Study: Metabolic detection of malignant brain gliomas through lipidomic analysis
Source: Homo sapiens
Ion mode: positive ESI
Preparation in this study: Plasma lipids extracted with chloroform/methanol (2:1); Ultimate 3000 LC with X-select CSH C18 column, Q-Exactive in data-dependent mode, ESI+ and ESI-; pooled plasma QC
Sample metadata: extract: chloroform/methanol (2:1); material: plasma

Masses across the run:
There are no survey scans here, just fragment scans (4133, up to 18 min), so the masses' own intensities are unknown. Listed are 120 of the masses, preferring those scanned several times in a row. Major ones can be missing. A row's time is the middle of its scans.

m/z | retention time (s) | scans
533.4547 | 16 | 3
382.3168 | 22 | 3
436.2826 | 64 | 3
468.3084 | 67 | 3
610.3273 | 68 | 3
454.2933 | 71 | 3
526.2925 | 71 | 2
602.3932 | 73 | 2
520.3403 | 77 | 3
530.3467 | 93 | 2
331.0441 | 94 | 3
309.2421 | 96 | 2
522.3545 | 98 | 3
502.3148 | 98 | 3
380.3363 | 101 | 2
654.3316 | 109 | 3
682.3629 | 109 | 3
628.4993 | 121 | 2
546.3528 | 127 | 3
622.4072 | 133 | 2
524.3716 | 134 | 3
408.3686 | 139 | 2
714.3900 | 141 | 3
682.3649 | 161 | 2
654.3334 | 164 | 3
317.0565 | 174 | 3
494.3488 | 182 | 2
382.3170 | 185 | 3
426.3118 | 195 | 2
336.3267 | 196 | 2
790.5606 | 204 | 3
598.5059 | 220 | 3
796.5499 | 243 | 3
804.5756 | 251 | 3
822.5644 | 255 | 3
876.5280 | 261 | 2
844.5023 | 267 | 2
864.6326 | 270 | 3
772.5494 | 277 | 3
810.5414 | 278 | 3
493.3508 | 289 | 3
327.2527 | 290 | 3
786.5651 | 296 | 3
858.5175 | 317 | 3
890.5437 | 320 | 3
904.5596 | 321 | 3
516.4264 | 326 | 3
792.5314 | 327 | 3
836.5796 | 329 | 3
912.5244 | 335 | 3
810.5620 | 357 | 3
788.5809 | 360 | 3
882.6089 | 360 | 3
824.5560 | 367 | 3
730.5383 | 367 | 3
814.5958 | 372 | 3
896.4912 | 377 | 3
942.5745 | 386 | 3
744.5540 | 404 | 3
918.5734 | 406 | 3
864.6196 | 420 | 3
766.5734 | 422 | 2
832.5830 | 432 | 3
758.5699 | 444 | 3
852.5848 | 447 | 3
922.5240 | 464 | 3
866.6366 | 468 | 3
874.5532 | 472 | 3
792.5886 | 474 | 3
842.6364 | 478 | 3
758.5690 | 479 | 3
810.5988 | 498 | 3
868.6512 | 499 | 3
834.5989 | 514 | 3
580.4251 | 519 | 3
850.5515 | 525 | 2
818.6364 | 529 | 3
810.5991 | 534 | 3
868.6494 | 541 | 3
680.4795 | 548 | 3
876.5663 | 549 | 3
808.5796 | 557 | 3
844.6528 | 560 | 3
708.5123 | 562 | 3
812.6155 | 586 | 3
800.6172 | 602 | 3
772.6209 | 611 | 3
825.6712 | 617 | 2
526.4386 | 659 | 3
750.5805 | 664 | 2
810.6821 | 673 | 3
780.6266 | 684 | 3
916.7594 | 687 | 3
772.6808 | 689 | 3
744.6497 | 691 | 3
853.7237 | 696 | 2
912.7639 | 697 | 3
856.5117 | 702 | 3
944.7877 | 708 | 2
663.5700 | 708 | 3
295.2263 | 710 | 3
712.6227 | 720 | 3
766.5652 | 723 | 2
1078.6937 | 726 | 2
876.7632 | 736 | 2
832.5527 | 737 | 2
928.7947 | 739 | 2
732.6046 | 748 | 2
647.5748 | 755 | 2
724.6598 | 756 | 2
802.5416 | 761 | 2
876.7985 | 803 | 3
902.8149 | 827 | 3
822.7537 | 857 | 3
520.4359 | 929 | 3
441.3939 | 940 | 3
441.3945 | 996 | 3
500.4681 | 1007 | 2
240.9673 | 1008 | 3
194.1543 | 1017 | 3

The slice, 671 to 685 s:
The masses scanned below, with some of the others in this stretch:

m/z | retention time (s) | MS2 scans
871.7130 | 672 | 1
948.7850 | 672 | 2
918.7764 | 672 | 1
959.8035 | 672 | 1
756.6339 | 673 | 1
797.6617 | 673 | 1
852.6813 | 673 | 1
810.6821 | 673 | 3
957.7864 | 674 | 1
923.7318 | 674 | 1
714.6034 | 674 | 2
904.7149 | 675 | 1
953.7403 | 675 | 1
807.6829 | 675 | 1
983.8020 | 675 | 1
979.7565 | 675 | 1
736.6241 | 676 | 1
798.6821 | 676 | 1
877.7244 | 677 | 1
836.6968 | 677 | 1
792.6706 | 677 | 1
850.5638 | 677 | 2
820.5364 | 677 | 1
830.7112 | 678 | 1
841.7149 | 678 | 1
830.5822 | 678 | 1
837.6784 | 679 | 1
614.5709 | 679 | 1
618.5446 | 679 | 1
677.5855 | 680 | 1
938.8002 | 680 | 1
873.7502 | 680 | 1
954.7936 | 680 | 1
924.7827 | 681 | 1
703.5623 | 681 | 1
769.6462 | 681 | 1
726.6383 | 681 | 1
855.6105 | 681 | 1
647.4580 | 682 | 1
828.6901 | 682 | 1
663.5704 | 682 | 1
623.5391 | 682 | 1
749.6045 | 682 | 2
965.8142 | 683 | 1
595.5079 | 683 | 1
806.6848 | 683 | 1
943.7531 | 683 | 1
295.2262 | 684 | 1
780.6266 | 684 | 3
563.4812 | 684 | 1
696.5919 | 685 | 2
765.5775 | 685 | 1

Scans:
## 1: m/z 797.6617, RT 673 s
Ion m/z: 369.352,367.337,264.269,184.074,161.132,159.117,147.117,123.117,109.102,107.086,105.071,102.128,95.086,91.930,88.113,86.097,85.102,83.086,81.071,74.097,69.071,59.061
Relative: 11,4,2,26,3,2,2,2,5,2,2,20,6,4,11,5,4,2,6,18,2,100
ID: Best ion formula, uncertain: C46H89N2O8+. Another ion of the same compound would help confirm this.
Annotated peaks:
  59.061 C2H7N2+
  74.097 C4H12N+
  81.071 C6H9+
  86.097 C5H12N+
  88.113 C5H14N+
  95.086 C7H11+
  102.128 C6H16N+
  109.102 C8H13+
  367.337 C27H43+
  369.352 C27H45+

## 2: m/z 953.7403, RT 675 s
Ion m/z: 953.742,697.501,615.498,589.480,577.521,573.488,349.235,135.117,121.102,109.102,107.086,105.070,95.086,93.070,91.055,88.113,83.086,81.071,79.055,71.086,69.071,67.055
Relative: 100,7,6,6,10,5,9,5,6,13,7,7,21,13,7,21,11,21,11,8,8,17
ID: By mass alone: 135.117 C10H15+, 121.102 C9H13+, 109.102 C8H13+, 107.086 C8H11+, 105.070 C8H9+, 95.086 C7H11+, 93.070 C7H9+, 91.055 C7H7+, 88.113 C5H14N+, 83.086 C6H11+, 81.071 C6H9+, 79.055 C6H7+, 71.086 C5H11+, 69.071 C5H9+, 67.055 C5H7+. Possible markers: 91.055 (benzyl or tropylium).

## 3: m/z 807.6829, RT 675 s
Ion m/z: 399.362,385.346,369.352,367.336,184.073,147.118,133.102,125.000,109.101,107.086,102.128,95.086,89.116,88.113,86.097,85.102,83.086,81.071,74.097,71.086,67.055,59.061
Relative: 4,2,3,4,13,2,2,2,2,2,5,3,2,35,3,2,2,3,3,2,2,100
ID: Best ion formula, uncertain: C48H91N2O7+. Another ion of the same compound would help confirm this.
Annotated peaks:
  59.061 C2H7N2+
  88.113 C5H14N+
  102.128 C6H16N+
  367.336 C27H43+

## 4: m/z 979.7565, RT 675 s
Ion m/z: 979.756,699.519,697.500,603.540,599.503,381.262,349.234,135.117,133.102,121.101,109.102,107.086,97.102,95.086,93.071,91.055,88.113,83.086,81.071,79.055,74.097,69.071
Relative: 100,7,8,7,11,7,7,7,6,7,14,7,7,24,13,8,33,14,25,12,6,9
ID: By mass alone: 135.117 C10H15+, 133.102 C10H13+, 121.101 C9H13+, 109.102 C8H13+, 107.086 C8H11+, 97.102 C7H13+, 95.086 C7H11+, 93.071 C7H9+, 91.055 C7H7+, 88.113 C5H14N+, 83.086 C6H11+, 81.071 C6H9+, 79.055 C6H7+, 74.097 C4H12N+, 69.071 C5H9+. Possible markers: 91.055 (benzyl or tropylium).

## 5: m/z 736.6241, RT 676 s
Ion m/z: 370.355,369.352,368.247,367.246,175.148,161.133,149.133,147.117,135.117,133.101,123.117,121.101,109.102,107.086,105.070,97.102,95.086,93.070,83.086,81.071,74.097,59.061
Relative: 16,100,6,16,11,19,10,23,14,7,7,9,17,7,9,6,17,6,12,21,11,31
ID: Likely formula C48H78O4 ([M+NH4]+, ion C48H82NO4+).
Annotated peaks:
  81.071 C6H9+
  83.086 C6H11+
  93.070 C7H9+
  95.086 C7H11+
  97.102 C7H13+
  105.070 C8H9+
  107.086 C8H11+
  109.102 C8H13+
  121.101 C9H13+
  123.117 C9H15+
  133.101 C10H13+
  135.117 C10H15+
  147.117 C11H15+
  149.133 C11H17+
  161.133 C12H17+
  175.148 C13H19+
  367.246 C28H31+
  369.352 C27H45+

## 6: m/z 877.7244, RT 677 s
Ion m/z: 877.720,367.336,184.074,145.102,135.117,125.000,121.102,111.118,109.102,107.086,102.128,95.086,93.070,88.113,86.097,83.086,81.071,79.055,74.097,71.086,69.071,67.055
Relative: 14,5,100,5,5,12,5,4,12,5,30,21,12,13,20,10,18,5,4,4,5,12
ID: By mass alone: 145.102 C11H13+, 109.102 C8H13+, 102.128 C6H16N+, 95.086 C7H11+, 93.070 C7H9+, 88.113 C5H14N+, 86.097 C5H12N+, 83.086 C6H11+, 81.071 C6H9+, 79.055 C6H7+, 69.071 C5H9+, 67.055 C5H7+.

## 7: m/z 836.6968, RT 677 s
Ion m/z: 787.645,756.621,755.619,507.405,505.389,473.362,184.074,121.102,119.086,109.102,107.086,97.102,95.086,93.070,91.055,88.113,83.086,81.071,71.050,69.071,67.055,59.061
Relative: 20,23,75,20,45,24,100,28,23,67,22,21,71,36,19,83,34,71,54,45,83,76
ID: By mass alone: 121.102 C9H13+, 119.086 C9H11+, 109.102 C8H13+, 107.086 C8H11+, 97.102 C7H13+, 95.086 C7H11+, 93.070 C7H9+, 91.055 C7H7+, 88.113 C5H14N+, 83.086 C6H11+, 81.071 C6H9+, 71.050 C4H7O+, 69.071 C5H9+, 67.055 C5H7+, 59.061 C2H7N2+. Possible markers: 91.055 (benzyl or tropylium).

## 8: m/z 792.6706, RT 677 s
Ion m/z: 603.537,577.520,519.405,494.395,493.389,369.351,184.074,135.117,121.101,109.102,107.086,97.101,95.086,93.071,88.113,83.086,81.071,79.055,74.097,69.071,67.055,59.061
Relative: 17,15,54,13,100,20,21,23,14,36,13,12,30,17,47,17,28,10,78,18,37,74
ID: Ion formula C48H90NO7+; adduct and structure open. Likely class: Glycerolipids. This scan alone may not settle the call.
Annotated peaks:
  67.055 C5H7+
  69.071 C5H9+
  79.055 C6H7+
  81.071 C6H9+
  83.086 C6H11+
  93.071 C7H9+
  95.086 C7H11+
  97.101 C7H13+
  107.086 C8H11+
  109.102 C8H13+
  121.101 C9H13+
  135.117 C10H15+
  369.351 C27H45+
  493.389 C30H53O5+
  519.405 C32H55O5+
  577.520 C37H69O4+
  603.537 C39H71O4+

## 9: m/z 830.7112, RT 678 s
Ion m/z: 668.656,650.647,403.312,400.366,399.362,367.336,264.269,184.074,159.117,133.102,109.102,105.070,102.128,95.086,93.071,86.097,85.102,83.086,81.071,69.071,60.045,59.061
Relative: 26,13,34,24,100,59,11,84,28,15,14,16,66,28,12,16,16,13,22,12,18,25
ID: Best ion formula, uncertain: C47H97N3O6P+. Another ion of the same compound would help confirm this.
Annotated peaks:
  59.061 C2H7N2+
  60.045 C2H6NO+
  69.071 C5H9+
  81.071 C6H9+
  83.086 C6H11+
  85.102 C6H13+
  86.097 C5H12N+
  93.071 C7H9+
  95.086 C7H11+
  102.128 C6H16N+
  105.070 C8H9+
  109.102 C8H13+
  133.102 C10H13+
  159.117 C12H15+
  264.269 C18H34N+
  367.336 C27H43+

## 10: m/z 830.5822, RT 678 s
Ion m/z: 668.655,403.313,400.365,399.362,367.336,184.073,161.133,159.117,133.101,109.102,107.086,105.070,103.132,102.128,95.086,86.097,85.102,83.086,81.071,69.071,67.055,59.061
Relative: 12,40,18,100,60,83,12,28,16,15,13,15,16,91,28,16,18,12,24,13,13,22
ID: By mass alone: 161.133 C12H17+, 159.117 C12H15+, 133.101 C10H13+, 109.102 C8H13+, 107.086 C8H11+, 105.070 C8H9+, 102.128 C6H16N+, 95.086 C7H11+, 86.097 C5H12N+, 85.102 C6H13+, 83.086 C6H11+, 81.071 C6H9+, 69.071 C5H9+, 67.055 C5H7+, 59.061 C2H7N2+.

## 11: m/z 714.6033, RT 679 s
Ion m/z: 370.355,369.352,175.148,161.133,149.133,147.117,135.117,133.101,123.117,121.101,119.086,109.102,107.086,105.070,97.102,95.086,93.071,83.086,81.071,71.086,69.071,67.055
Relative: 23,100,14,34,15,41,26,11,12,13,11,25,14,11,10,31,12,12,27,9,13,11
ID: Best ion formula, uncertain: C45H80NO5+.
Annotated peaks:
  67.055 C5H7+
  69.071 C5H9+
  71.086 C5H11+
  81.071 C6H9+
  83.086 C6H11+
  93.071 C7H9+
  95.086 C7H11+
  97.102 C7H13+
  105.070 C8H9+
  107.086 C8H11+
  109.102 C8H13+
  119.086 C9H11+
  121.101 C9H13+
  123.117 C9H15+
  133.101 C10H13+
  135.117 C10H15+
  147.117 C11H15+
  149.133 C11H17+
  161.133 C12H17+
  175.148 C13H19+
  369.352 C27H45+

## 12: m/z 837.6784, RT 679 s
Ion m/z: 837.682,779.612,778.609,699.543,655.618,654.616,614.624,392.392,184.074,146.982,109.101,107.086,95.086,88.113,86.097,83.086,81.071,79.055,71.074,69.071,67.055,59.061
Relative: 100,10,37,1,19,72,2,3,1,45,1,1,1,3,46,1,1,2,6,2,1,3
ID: Probably SM 42:1;O2, C47H95N2O6P, as [M+Na]+.
Annotated peaks:
  86.097 C5H12N+
  88.113 C5H14N+
  146.982 C2H5NaO4P+
  392.392 C26H50NO+
  778.609 C44H86NNaO6P+ (C3H9N lost)
  837.682 precursor

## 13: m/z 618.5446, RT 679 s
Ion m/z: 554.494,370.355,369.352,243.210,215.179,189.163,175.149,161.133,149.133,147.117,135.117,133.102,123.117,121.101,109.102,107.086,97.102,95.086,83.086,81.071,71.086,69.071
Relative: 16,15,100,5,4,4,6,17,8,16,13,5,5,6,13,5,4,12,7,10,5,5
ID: Best ion formula, uncertain: C39H72NO4+.
Annotated peaks:
  69.071 C5H9+
  71.086 C5H11+
  81.071 C6H9+
  83.086 C6H11+
  95.086 C7H11+
  97.102 C7H13+
  107.086 C8H11+
  109.102 C8H13+
  121.101 C9H13+
  123.117 C9H15+
  133.102 C10H13+
  135.117 C10H15+
  147.117 C11H15+
  149.133 C11H17+
  161.133 C12H17+
  175.149 C13H19+
  243.210 C18H27+
  369.352 C27H45+
  554.494 C37H64NO2+

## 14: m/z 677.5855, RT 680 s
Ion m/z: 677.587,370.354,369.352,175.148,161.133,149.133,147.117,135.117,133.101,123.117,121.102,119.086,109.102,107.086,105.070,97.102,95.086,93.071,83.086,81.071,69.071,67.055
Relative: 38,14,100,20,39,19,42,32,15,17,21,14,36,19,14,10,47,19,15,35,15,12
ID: Best ion formula, uncertain: C46H77O3+.
Annotated peaks:
  67.055 C5H7+
  69.071 C5H9+
  81.071 C6H9+
  83.086 C6H11+
  93.071 C7H9+
  95.086 C7H11+
  97.102 C7H13+
  105.070 C8H9+
  107.086 C8H11+
  109.102 C8H13+
  119.086 C9H11+
  121.102 C9H13+
  123.117 C9H15+
  133.101 C10H13+
  135.117 C10H15+
  147.117 C11H15+
  149.133 C11H17+
  161.133 C12H17+
  175.148 C13H19+
  369.352 C27H45+
  677.587 precursor
Candidates for C46H76O3 [M+H]+, with the chance of each:
  CCCCCCc1oc(CCCCCCC(=O)OC2CCC3(C)C(=CCC4C3CCC3(C)C(C(C)CCCC(C)C)CCC43)C2)c(C)c1C (11%)
  CCCCc1oc(CCCCCCCCC(=O)OC2CCC3(C)C(=CCC4C3CCC3(C)C(C(C)CCCC(C)C)CCC43)C2)c(C)c1C (5%)
  something else (84%)

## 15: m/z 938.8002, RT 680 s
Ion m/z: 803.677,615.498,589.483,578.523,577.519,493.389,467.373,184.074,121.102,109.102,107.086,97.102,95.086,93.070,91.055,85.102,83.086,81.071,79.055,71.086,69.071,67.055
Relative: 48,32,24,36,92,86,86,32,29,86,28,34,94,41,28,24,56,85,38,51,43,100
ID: By mass alone: 121.102 C9H13+, 109.102 C8H13+, 107.086 C8H11+, 97.102 C7H13+, 95.086 C7H11+, 93.070 C7H9+, 91.055 C7H7+, 85.102 C6H13+, 83.086 C6H11+, 81.071 C6H9+, 79.055 C6H7+, 71.086 C5H11+, 69.071 C5H9+, 67.055 C5H7+. Possible markers: 91.055 (benzyl or tropylium).

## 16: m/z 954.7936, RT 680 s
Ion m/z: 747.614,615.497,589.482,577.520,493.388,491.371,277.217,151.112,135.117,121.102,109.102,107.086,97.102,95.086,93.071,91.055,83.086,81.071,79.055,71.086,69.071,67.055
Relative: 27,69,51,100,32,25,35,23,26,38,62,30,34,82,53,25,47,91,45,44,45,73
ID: By mass alone: 135.117 C10H15+, 121.102 C9H13+, 109.102 C8H13+, 107.086 C8H11+, 97.102 C7H13+, 95.086 C7H11+, 93.071 C7H9+, 91.055 C7H7+, 83.086 C6H11+, 81.071 C6H9+, 79.055 C6H7+, 71.086 C5H11+, 69.071 C5H9+, 67.055 C5H7+. Possible markers: 91.055 (benzyl or tropylium).

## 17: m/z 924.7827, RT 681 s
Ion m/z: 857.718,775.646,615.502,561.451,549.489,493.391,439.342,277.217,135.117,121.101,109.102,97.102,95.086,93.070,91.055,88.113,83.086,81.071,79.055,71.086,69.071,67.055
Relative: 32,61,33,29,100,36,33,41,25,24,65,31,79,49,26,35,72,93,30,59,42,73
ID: By mass alone: 135.117 C10H15+, 121.101 C9H13+, 109.102 C8H13+, 97.102 C7H13+, 95.086 C7H11+, 93.070 C7H9+, 91.055 C7H7+, 88.113 C5H14N+, 83.086 C6H11+, 81.071 C6H9+, 79.055 C6H7+, 71.086 C5H11+, 69.071 C5H9+, 67.055 C5H7+. Possible markers: 91.055 (benzyl or tropylium).

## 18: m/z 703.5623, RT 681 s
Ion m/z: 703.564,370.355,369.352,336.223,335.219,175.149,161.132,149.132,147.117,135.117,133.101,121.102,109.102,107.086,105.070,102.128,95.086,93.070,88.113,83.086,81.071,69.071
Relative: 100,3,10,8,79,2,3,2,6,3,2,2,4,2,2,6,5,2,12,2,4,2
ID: Likely formula C45H76O4 ([M+Na]+, ion C45H76NaO4+). Likely class: Steroids and steroid derivatives.
Annotated peaks:
  81.071 C6H9+
  95.086 C7H11+
  109.102 C8H13+
  147.117 C11H15+
  161.132 C12H17+
  335.219 C18H32NaO4+
  703.564 precursor

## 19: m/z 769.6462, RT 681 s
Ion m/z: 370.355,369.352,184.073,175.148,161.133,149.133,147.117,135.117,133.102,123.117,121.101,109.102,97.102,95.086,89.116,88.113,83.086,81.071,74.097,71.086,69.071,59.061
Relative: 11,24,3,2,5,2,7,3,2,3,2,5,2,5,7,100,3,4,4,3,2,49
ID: By mass alone: 161.133 C12H17+, 147.117 C11H15+, 95.086 C7H11+, 88.113 C5H14N+, 59.061 C2H7N2+.

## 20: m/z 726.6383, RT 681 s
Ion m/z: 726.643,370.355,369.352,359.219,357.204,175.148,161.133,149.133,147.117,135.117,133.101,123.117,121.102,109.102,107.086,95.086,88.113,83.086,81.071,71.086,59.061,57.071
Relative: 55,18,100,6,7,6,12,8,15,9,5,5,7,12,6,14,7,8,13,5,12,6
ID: Likely formula C47H80O4 ([M+NH4]+, ion C47H84NO4+). Likely class: Steroids and steroid derivatives.
Annotated peaks:
  57.071 C4H9+
  71.086 C5H11+
  81.071 C6H9+
  83.086 C6H11+
  95.086 C7H11+
  107.086 C8H11+
  109.102 C8H13+
  121.102 C9H13+
  123.117 C9H15+
  133.101 C10H13+
  135.117 C10H15+
  147.117 C11H15+
  149.133 C11H17+
  161.133 C12H17+
  175.148 C13H19+
  369.352 C27H45+
  726.643 precursor

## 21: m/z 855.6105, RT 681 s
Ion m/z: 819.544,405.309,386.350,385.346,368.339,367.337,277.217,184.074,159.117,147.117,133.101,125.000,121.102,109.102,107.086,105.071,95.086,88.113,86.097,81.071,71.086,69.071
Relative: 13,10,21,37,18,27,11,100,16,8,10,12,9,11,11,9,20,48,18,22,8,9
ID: By mass alone: 159.117 C12H15+, 147.117 C11H15+, 133.101 C10H13+, 121.102 C9H13+, 109.102 C8H13+, 107.086 C8H11+, 105.071 C8H9+, 95.086 C7H11+, 88.113 C5H14N+, 86.097 C5H12N+, 81.071 C6H9+, 71.086 C5H11+, 69.071 C5H9+.

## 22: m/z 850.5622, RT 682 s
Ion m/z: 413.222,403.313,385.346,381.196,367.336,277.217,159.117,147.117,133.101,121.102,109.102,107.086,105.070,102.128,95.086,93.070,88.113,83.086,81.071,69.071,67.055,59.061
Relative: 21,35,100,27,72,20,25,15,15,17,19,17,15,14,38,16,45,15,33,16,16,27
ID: By mass alone: 159.117 C12H15+, 147.117 C11H15+, 133.101 C10H13+, 121.102 C9H13+, 109.102 C8H13+, 107.086 C8H11+, 105.070 C8H9+, 102.128 C6H16N+, 95.086 C7H11+, 93.070 C7H9+, 88.113 C5H14N+, 83.086 C6H11+, 81.071 C6H9+, 69.071 C5H9+, 67.055 C5H7+, 59.061 C2H7N2+.

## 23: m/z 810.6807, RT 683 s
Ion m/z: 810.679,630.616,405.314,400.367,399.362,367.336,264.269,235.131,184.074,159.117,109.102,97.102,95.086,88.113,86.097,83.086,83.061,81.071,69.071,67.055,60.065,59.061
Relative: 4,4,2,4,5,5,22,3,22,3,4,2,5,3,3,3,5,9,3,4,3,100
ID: Best ion formula, uncertain: C48H92NO8+. Much of the strong signal is not assigned to this ion.

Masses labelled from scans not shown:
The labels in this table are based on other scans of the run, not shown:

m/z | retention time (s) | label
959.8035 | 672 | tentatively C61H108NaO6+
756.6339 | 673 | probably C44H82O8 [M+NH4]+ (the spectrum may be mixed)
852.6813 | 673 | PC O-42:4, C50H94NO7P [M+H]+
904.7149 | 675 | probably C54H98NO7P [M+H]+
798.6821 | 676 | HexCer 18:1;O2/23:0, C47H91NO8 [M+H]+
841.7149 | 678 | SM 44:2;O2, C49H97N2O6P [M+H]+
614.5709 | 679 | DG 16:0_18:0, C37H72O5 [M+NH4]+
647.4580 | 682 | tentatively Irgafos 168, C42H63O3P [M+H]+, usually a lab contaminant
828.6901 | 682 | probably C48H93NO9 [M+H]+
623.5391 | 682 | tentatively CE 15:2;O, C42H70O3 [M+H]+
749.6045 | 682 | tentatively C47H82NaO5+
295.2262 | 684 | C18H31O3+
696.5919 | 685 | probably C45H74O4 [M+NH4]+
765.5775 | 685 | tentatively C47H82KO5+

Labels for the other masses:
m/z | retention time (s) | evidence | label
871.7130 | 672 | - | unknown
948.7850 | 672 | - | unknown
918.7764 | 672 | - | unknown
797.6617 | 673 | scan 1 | tentatively C46H89N2O8+
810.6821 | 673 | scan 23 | tentatively C48H92NO8+ (the spectrum may be mixed)
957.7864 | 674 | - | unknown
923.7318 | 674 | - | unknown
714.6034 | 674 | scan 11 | tentatively C45H80NO5+
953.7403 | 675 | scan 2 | unknown
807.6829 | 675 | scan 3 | tentatively C48H91N2O7+
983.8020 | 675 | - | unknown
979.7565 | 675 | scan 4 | unknown
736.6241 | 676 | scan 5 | probably C48H78O4 [M+NH4]+
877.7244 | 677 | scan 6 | unknown
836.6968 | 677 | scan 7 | unknown
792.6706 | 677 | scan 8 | probably C48H90NO7+
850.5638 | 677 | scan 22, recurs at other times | unknown (perhaps background, or a peak's tail)
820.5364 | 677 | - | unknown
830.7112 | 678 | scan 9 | tentatively C47H97N3O6P+
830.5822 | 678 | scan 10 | unknown
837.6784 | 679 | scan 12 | likely SM 42:1;O2, C47H95N2O6P [M+Na]+
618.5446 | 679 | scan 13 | tentatively C39H72NO4+
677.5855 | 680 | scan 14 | tentatively C46H77O3+
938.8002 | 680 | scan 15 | unknown
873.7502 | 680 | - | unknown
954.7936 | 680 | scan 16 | unknown
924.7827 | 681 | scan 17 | unknown
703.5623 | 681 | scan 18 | probably C45H76O4 [M+Na]+
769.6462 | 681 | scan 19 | unknown
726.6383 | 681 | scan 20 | probably C47H80O4 [M+NH4]+
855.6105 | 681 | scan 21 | unknown
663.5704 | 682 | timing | probably [M+H-H2O]+ of the molecule that gives 703.5623 (C45H76O4)
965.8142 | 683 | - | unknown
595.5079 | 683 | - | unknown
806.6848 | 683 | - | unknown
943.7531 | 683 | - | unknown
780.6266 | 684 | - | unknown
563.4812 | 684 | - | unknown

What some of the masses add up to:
- At 681 s, 2 masses probably come from one molecule, C45H76O4: 703.5623 [M+Na]+ and 663.5704 [M+H-H2O]+.